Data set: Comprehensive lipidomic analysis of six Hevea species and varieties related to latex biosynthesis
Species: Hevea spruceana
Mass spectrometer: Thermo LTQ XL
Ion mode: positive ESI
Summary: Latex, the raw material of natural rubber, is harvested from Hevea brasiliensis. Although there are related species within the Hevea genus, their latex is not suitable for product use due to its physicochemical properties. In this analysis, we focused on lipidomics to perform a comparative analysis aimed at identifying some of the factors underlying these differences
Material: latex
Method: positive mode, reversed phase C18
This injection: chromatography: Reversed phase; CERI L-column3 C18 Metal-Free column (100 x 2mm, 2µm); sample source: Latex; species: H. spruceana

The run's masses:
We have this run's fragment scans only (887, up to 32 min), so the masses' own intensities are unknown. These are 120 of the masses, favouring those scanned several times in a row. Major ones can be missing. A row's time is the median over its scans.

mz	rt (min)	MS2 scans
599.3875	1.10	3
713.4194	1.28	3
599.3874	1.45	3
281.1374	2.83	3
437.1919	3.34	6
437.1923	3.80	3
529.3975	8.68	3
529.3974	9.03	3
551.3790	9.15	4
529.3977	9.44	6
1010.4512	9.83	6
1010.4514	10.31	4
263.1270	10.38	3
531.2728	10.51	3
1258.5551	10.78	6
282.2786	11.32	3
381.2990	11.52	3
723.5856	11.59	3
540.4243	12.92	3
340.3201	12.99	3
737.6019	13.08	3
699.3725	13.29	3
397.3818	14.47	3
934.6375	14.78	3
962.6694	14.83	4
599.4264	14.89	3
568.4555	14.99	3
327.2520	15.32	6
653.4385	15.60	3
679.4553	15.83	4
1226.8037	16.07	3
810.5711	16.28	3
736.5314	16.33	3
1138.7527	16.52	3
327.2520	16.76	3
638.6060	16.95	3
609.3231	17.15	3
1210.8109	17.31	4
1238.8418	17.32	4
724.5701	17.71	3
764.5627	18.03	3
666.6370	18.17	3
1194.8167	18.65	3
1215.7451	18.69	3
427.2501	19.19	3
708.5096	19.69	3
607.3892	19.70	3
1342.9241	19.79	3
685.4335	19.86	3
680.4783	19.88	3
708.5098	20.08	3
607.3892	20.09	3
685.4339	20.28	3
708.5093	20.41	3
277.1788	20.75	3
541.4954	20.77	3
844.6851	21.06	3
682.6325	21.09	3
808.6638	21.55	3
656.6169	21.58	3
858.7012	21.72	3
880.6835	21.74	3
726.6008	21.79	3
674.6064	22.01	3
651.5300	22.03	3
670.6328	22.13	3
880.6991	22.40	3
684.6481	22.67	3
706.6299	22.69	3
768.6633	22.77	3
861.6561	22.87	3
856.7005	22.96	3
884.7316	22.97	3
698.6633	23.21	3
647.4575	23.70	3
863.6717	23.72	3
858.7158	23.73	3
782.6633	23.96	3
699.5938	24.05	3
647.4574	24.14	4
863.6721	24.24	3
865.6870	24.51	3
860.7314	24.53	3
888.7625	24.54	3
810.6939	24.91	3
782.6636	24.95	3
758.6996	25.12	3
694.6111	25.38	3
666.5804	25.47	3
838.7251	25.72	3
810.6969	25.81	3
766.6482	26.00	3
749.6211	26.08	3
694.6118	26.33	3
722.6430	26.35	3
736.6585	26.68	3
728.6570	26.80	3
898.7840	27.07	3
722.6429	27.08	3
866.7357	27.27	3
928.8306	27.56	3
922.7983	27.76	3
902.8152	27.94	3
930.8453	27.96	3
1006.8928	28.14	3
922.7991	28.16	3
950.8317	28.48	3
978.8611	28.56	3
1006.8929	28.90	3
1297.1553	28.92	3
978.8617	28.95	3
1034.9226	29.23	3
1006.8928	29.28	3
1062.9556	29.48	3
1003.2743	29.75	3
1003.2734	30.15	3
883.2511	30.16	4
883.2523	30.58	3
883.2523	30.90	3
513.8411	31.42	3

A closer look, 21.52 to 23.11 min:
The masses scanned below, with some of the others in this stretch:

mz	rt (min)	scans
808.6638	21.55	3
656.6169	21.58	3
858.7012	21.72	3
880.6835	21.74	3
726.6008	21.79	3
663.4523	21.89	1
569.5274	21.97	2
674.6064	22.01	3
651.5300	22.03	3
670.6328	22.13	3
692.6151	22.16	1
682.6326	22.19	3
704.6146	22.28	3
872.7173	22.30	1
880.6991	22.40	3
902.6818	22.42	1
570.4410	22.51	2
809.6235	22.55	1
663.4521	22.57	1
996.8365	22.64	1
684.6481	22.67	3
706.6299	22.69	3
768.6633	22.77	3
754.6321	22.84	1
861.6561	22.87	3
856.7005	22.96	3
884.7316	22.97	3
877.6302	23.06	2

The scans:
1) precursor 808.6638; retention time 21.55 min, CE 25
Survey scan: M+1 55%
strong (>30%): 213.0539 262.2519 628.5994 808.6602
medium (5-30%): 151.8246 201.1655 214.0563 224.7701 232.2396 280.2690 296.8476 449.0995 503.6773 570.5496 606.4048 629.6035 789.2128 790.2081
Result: Best ion formula, uncertain: C48H90NO8+. This ion alone may not settle the call. Estimated probability 0.53.
Annotated peaks: 213.0539: C13H9O3+ | 262.2519: C18H32N+ | 628.5994: C42H78NO2+ | 808.6602: C48H90NO8+ precursor

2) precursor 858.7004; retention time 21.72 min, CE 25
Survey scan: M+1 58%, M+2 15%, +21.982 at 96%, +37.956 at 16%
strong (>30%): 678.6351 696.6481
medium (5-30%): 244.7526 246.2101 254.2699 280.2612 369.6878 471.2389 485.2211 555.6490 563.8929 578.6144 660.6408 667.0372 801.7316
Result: Ion C49H96NO10+, likely [M+H]+ of C49H95NO10; structure open. Estimated probability 1.00. Class: Sphingolipids.
Annotated peaks: 280.2612: C18H34NO+ | 660.6408: C47H82N+ | 678.6351: C43H84NO4+ | 696.6481: C43H86NO5+

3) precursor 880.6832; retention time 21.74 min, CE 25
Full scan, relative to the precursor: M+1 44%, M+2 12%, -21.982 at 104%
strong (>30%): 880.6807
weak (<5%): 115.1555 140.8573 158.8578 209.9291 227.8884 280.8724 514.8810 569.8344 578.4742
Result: Appears at about the same time as scan 2, and the two masses fit one molecule, C49H95NO10, as [M+H]+ there and [M+Na]+ here. That would make the ion C49H95NNaO10+.

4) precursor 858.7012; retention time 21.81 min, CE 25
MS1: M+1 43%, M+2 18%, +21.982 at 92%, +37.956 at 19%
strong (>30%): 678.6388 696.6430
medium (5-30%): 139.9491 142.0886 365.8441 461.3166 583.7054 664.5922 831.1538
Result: Best ion formula, uncertain: C49H96NO10+.

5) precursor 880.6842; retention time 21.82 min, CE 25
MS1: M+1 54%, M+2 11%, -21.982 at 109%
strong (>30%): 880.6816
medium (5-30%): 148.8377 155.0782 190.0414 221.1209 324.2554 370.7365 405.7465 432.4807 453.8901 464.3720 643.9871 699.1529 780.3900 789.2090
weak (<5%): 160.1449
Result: Comes out with scan 2, and the two masses fit one molecule, C49H95NO10, as [M+H]+ there and [M+Na]+ here. So this ion is probably C49H95NNaO10+.

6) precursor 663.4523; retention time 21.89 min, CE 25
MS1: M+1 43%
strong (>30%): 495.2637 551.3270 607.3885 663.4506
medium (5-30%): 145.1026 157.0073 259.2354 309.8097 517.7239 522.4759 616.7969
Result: Tentatively Tris(2,4-di-tert-butylphenyl)phosphate, CC(C)(C)c1ccc(OP(=O)(Oc2ccc(C(C)(C)C)cc2C(C)(C)C)Oc2ccc(C(C)(C)C)cc2C(C)(C)C)c(C(C)(C)C)c1 (C42H63O4P, [M+H]+). Estimated probability 0.68. Class: Organic phosphoric acids and derivatives.
Annotated peaks: 495.2637: C30H40O4P+ | 551.3270: C34H48O4P+ | 607.3885: C38H56O4P+ | 663.4506: C42H64O4P+ precursor
Possible structures for C42H63O4P [M+H]+ (probability): Tris(2,4-di-tert-butylphenyl)phosphate, CC(C)(C)c1ccc(OP(=O)(Oc2ccc(C(C)(C)C)cc2C(C)(C)C)Oc2ccc(C(C)(C)C)cc2C(C)(C)C)c(C(C)(C)C)c1 (68%) | something else (32%)

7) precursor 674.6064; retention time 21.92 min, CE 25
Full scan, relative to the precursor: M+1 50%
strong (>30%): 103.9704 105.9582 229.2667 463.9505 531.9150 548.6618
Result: Likely inorganic or metal-containing ion. Estimated probability 0.65.

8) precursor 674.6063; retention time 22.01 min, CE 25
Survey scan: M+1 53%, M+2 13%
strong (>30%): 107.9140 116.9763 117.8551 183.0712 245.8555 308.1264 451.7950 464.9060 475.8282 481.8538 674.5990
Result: Likely inorganic or metal-containing ion. Estimated probability 0.65.

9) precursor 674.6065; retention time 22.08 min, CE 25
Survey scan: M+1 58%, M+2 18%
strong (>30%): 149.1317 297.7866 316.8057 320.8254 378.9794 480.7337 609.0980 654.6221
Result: Likely inorganic or metal-containing ion. Estimated probability 0.65.

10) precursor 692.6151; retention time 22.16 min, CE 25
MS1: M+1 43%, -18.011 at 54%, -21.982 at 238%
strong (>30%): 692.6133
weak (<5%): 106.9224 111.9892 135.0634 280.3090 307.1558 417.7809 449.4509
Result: Composition C41H83NNaO5+; not identified further. This ion alone may not settle the call.

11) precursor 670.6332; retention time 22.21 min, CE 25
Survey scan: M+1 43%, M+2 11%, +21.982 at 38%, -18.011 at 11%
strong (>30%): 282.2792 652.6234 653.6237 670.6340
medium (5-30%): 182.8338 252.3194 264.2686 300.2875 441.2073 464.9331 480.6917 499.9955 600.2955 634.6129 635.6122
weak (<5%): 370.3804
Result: Composition C41H84NO5+; not identified further. This scan alone may not settle the call.

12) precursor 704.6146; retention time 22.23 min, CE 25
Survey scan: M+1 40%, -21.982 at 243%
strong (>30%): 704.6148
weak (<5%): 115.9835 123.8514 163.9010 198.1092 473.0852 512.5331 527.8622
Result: Composition C42H83NNaO5+; not identified further. This ion alone may not settle the call.

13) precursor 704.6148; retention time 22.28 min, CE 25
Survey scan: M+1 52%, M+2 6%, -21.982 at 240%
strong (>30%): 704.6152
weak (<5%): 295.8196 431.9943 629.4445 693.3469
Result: Composition C42H83NNaO5+; not identified further. This ion alone may not settle the call.

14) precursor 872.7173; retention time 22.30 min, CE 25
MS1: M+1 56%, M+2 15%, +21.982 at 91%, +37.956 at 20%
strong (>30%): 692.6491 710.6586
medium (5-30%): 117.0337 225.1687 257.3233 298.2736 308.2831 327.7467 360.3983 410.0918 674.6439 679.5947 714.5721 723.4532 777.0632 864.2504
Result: Composition C50H98NO10+; not identified further.

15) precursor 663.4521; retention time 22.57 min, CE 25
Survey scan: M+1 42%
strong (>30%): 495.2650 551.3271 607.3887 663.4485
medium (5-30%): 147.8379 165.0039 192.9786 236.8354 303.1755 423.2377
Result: Composition C42H64O4P+; not identified further. This scan alone may not settle the call.

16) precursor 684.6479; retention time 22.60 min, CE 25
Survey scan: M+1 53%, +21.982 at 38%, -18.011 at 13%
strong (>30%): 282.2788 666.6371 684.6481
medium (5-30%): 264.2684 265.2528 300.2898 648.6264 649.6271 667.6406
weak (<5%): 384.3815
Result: Tentatively the lipid Cer 42:0;O4 (C42H85NO5, [M+H]+). Estimated probability 0.55.
Annotated peaks: 384.3815: C24H50NO2+ | 648.6264: C42H82NO3+ | 666.6371: C42H84NO4+ | 684.6481: C42H86NO5+ precursor

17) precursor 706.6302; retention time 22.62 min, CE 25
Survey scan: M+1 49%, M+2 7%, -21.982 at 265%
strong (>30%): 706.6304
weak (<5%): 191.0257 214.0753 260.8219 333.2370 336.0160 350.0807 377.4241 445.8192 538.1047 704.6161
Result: Appears at about the same time as scan 16, and together they fit one molecule, C42H85NO5, as [M+H]+ there and [M+Na]+ here. So this ion is probably C42H85NNaO5+.

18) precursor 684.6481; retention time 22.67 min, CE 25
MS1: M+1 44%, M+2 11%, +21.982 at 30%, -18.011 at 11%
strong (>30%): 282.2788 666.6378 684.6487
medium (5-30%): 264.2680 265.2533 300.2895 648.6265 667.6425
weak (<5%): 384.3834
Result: Tentatively the lipid Cer 42:0;O4 (C42H85NO5, [M+H]+). Estimated probability 0.56.
Annotated peaks: 264.2680: C18H34N+ | 648.6265: C42H82NO3+ | 666.6378: C42H84NO4+ | 684.6487: C42H86NO5+ precursor

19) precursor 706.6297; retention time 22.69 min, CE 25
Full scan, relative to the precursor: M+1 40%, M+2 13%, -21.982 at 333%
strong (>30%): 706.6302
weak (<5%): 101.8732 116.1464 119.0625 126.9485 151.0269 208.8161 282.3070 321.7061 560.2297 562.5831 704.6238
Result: Elutes with scan 16, and the two masses fit one molecule, C42H85NO5, as [M+H]+ there and [M+Na]+ here. So this ion is probably C42H85NNaO5+.

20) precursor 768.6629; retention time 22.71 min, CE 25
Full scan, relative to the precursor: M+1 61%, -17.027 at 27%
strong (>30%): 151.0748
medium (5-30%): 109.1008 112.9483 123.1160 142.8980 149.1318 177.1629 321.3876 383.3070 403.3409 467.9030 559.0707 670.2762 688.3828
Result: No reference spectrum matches. No formula scored well. Small ions: 151.0748 C9H11O2+, 149.1318 C11H17+, 123.1160 C9H15+, 109.1008 C8H13+.

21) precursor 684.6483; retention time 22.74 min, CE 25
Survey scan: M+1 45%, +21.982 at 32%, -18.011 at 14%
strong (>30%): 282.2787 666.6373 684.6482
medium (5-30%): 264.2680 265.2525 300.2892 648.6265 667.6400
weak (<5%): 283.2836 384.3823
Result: Tentatively the lipid Cer 42:0;O4 (C42H85NO5, [M+H]+). Estimated probability 0.56.
Annotated peaks: 264.2680: C18H34N+ | 282.2787: C18H36NO+ | 300.2892: C18H38NO2+ | 384.3823: C24H50NO2+ | 648.6265: C42H82NO3+ | 666.6373: C42H84NO4+ | 684.6482: C42H86NO5+ precursor

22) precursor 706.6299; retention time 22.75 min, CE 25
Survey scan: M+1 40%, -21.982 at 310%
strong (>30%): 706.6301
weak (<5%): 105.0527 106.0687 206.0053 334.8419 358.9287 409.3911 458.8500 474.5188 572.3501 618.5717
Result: Appears at about the same time as scan 16, and together they fit one molecule, C42H85NO5, as [M+H]+ there and [M+Na]+ here. The ion is then C42H85NNaO5+.

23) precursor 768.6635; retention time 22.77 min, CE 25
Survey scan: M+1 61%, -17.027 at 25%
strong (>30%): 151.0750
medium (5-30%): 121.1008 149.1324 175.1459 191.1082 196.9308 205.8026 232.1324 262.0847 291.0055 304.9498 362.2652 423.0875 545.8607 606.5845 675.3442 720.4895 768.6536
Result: Best ion formula, uncertain: C53H86NO2+.

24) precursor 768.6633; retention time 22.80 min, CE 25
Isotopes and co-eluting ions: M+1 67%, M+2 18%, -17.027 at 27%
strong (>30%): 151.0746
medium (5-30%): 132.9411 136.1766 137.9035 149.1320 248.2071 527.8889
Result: Best ion formula, uncertain: C53H86NO2+. Estimated probability 0.59. Class: Prenol lipids.
Annotated peaks: 149.1320: C11H17+ | 151.0746: C9H11O2+
Possible structures for C53H82O2 [M+NH4]+ (probability): plastoquinol-9, CC(C)=CCCC(C)=CCCC(C)=CCCC(C)=CCCC(C)=CCCC(C)=CCCC(C)=CCCC(C)=CCCC(C)=CCc1cc(O)c(C)c(C)c1O (39%) | something else (61%)

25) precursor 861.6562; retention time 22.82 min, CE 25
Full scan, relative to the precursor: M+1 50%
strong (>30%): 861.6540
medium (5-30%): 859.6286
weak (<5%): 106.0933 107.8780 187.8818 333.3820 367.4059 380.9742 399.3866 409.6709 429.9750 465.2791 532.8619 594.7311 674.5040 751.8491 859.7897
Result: Composition C53H90NaO7+; not identified further. This ion alone may not settle the call.

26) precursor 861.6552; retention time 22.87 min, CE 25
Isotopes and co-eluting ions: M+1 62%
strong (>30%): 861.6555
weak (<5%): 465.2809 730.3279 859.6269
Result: Composition C53H90NaO7+; not identified further. This ion alone may not settle the call.

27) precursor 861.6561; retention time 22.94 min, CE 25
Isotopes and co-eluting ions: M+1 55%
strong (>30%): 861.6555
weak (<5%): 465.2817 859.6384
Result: Tentatively CCCCCCC=CCC=CCCCCCCC(=O)OCC1OC(OC2CCC3(C)C(=CCC4C3CCC3(C)C(C(C)CCC(CC)C(C)C)CCC43)C2)C(O)C(O)C1O or a related isomer (C53H90O7, [M+Na]+). Estimated probability 0.52. Class: Steroids and steroid derivatives. This ion alone may not settle the call.
Annotated peaks: 465.2817: C26H41O7+ | 861.6555: C53H90NaO7+ precursor

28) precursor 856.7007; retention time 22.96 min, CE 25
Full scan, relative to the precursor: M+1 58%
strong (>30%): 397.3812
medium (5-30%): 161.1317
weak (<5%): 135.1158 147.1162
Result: Ion C53H94NO7+, likely [M+NH4]+ of C53H90O7; structure open. Estimated probability 0.96. Class: Steroids and steroid derivatives.
Annotated peaks: 135.1158: C10H15+ | 147.1162: C11H15+ | 161.1317: C12H17+ | 397.3812: C29H49+
Possible structures for C53H90O7 [M+NH4]+ (probability): CCCCCC=CCC=CCCCCCCCC(=O)OCC1OC(OC2CCC3(C)C(=CCC4C3CCC3(C)C(C(C)CCC(CC)C(C)C)CCC43)C2)C(O)C(O)C1O (29%) | CCCCCC=CCC=CCCCCCCCC(=O)OC1C(O)C(CO)OC(OC2CCC3(C)C(=CCC4C3CCC3(C)C(C(C)CCC(CC)C(C)C)CCC43)C2)C1O (7%) | something else (64%)

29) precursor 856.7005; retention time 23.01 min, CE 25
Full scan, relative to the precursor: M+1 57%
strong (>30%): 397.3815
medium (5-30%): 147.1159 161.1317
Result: Ion C53H94NO7+, likely [M+NH4]+ of C53H90O7; structure open. Estimated probability 0.97. Class: Steroids and steroid derivatives.
Annotated peaks: 147.1159: C11H15+ | 161.1317: C12H17+ | 397.3815: C29H49+
Possible structures for C53H90O7 [M+NH4]+ (probability): CCCCCC=CCC=CCCCCCCCC(=O)OCC1OC(OC2CCC3(C)C(=CCC4C3CCC3(C)C(C(C)CCC(CC)C(C)C)CCC43)C2)C(O)C(O)C1O (29%) | CCCCCC=CCC=CCCCCCCCC(=O)OC1C(O)C(CO)OC(OC2CCC3(C)C(=CCC4C3CCC3(C)C(C(C)CCC(CC)C(C)C)CCC43)C2)C1O (7%) | something else (64%)

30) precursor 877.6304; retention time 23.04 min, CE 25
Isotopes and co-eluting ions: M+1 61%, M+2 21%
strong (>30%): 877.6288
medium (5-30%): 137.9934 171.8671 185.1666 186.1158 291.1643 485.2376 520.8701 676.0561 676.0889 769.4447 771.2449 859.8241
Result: Composition C53H90KO7+; not identified further. This ion alone may not settle the call.

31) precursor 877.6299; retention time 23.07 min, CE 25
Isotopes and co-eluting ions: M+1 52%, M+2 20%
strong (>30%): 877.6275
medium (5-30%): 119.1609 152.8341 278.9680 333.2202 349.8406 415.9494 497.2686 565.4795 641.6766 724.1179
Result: Composition C53H90KO7+; not identified further. This ion alone may not settle the call.

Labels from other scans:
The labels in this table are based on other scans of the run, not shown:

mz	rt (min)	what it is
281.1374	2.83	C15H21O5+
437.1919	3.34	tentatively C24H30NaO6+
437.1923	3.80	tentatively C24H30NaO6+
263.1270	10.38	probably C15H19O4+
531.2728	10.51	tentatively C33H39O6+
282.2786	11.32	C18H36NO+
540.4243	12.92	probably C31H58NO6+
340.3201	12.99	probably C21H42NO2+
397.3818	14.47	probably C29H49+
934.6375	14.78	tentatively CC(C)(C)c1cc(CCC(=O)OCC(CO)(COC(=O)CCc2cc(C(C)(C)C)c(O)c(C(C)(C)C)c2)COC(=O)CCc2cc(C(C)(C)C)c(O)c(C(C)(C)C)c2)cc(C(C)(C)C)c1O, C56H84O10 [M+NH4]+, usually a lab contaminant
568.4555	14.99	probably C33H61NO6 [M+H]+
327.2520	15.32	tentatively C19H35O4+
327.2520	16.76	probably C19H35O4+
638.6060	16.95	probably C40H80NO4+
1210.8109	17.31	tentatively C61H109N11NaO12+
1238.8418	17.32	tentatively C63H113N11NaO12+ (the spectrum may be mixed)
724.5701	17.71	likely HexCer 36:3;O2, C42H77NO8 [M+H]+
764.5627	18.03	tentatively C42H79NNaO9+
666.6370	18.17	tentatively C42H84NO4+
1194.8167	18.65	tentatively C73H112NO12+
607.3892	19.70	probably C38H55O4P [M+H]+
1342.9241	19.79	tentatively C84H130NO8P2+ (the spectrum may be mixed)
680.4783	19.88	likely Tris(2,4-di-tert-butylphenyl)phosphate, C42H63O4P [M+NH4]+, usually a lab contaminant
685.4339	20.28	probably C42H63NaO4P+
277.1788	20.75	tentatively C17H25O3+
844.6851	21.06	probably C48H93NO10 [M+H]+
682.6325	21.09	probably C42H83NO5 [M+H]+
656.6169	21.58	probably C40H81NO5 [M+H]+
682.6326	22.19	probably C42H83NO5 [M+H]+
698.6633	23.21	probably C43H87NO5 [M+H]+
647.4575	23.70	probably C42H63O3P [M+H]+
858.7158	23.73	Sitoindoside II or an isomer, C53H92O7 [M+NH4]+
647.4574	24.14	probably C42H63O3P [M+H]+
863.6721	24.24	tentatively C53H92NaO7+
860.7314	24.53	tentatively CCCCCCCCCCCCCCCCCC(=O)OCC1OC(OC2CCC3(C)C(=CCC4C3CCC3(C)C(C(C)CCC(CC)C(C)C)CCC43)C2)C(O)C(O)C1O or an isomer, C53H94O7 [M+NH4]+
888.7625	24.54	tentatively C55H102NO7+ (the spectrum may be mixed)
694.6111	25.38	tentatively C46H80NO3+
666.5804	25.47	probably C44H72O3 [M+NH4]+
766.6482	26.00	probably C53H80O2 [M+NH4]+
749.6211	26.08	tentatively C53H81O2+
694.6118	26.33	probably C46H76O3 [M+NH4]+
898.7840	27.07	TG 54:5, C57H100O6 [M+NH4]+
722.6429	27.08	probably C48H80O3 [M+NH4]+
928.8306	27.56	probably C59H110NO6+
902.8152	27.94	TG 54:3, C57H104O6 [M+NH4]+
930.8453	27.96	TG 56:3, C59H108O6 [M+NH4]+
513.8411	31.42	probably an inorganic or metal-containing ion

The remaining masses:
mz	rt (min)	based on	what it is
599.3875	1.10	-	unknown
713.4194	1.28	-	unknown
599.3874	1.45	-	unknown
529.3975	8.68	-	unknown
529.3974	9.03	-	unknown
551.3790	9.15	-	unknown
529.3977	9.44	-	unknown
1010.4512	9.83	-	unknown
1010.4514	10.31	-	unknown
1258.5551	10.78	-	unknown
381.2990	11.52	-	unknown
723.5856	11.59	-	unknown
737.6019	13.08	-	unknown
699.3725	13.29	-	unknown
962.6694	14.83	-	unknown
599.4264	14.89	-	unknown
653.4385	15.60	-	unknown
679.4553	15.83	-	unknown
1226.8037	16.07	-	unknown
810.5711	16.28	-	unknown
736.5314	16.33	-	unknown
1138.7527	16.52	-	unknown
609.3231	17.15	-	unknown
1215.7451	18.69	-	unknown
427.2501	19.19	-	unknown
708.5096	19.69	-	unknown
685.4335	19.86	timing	probably [M+Na]+ of the molecule that gives 680.4783 (likely Tris(2,4-di-tert-butylphenyl)phosphate), usually a lab contaminant
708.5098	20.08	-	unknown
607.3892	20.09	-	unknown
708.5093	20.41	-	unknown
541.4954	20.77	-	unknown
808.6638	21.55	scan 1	tentatively C48H90NO8+
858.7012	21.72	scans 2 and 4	probably C49H95NO10 [M+H]+
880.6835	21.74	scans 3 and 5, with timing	probably [M+Na]+ of the molecule that gives 858.7012 (C49H95NO10)
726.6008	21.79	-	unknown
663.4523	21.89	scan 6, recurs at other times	tentatively Tris(2,4-di-tert-butylphenyl)phosphate, C42H63O4P [M+H]+, usually a lab contaminant (perhaps background, or a peak's tail)
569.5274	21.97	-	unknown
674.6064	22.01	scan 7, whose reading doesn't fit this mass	unknown
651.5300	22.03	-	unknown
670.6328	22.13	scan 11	probably C41H84NO5+
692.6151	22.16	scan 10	probably C41H83NNaO5+
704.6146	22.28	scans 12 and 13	probably C42H83NNaO5+
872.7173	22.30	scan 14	probably C50H98NO10+
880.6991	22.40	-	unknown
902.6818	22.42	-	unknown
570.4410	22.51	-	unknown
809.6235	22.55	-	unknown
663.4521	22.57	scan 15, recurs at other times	probably C42H64O4P+ (perhaps background, or a peak's tail)
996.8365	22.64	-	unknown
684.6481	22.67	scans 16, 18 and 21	tentatively Cer 42:0;O4, C42H85NO5 [M+H]+
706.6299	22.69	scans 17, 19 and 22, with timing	probably [M+Na]+ of the molecule that gives 684.6481 (tentatively Cer 42:0;O4)
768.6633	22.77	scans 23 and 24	tentatively C53H86NO2+
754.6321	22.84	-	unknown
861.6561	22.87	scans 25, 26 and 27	tentatively CCCCCCC=CCC=CCCCCCCC(=O)OCC1OC(OC2CCC3(C)C(=CCC4C3CCC3(C)C(C(C)CCC(CC)C(C)C)CCC43)C2)C(O)C(O)C1O or an isomer, C53H90O7 [M+Na]+
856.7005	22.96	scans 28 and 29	probably C53H90O7 [M+NH4]+
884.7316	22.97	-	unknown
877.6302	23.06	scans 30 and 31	probably C53H90KO7+
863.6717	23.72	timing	probably [M+Na]+ of the molecule that gives 858.7158 (Sitoindoside II or an isomer)
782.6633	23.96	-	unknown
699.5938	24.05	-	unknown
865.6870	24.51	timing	probably [M+Na]+ of the molecule that gives 860.7314 (C53H94O7)
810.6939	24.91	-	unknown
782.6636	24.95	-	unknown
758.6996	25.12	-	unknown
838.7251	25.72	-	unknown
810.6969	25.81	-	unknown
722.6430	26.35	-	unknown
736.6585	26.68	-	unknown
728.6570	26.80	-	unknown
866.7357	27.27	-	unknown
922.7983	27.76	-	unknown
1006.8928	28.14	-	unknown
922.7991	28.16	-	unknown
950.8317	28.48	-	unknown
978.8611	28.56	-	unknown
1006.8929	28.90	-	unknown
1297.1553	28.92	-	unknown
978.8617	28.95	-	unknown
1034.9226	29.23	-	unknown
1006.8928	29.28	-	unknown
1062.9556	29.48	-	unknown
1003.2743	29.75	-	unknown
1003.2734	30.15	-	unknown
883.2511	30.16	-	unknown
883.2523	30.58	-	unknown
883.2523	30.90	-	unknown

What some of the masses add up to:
- At 19.88 min, 2 masses probably come from one molecule, likely Tris(2,4-di-tert-butylphenyl)phosphate (C42H63O4P), usually a lab contaminant: 680.4783 [M+NH4]+ and 685.4335 [M+Na]+.
- At 21.72 min, 2 masses probably come from one molecule, C49H95NO10: 858.7012 [M+H]+ and 880.6835 [M+Na]+.
- At 22.67 min, 2 masses probably come from one molecule, tentatively Cer 42:0;O4 (C42H85NO5): 684.6481 [M+H]+ and 706.6299 [M+Na]+.
- At 23.73 min, 2 masses probably come from one molecule, Sitoindoside II or an isomer (C53H92O7): 858.7158 [M+NH4]+ and 863.6717 [M+Na]+.
- At 24.53 min, 2 masses probably come from one molecule, tentatively CCCCCCCCCCCCCCCCCC(=O)OCC1OC(OC2CCC3(C)C(=CCC4C3CCC3(C)C(C(C)CCC(CC)C(C)C)CCC43)C2)C(O)C(O)C1O or an isomer (C53H94O7): 860.7314 [M+NH4]+ and 865.6870 [M+Na]+.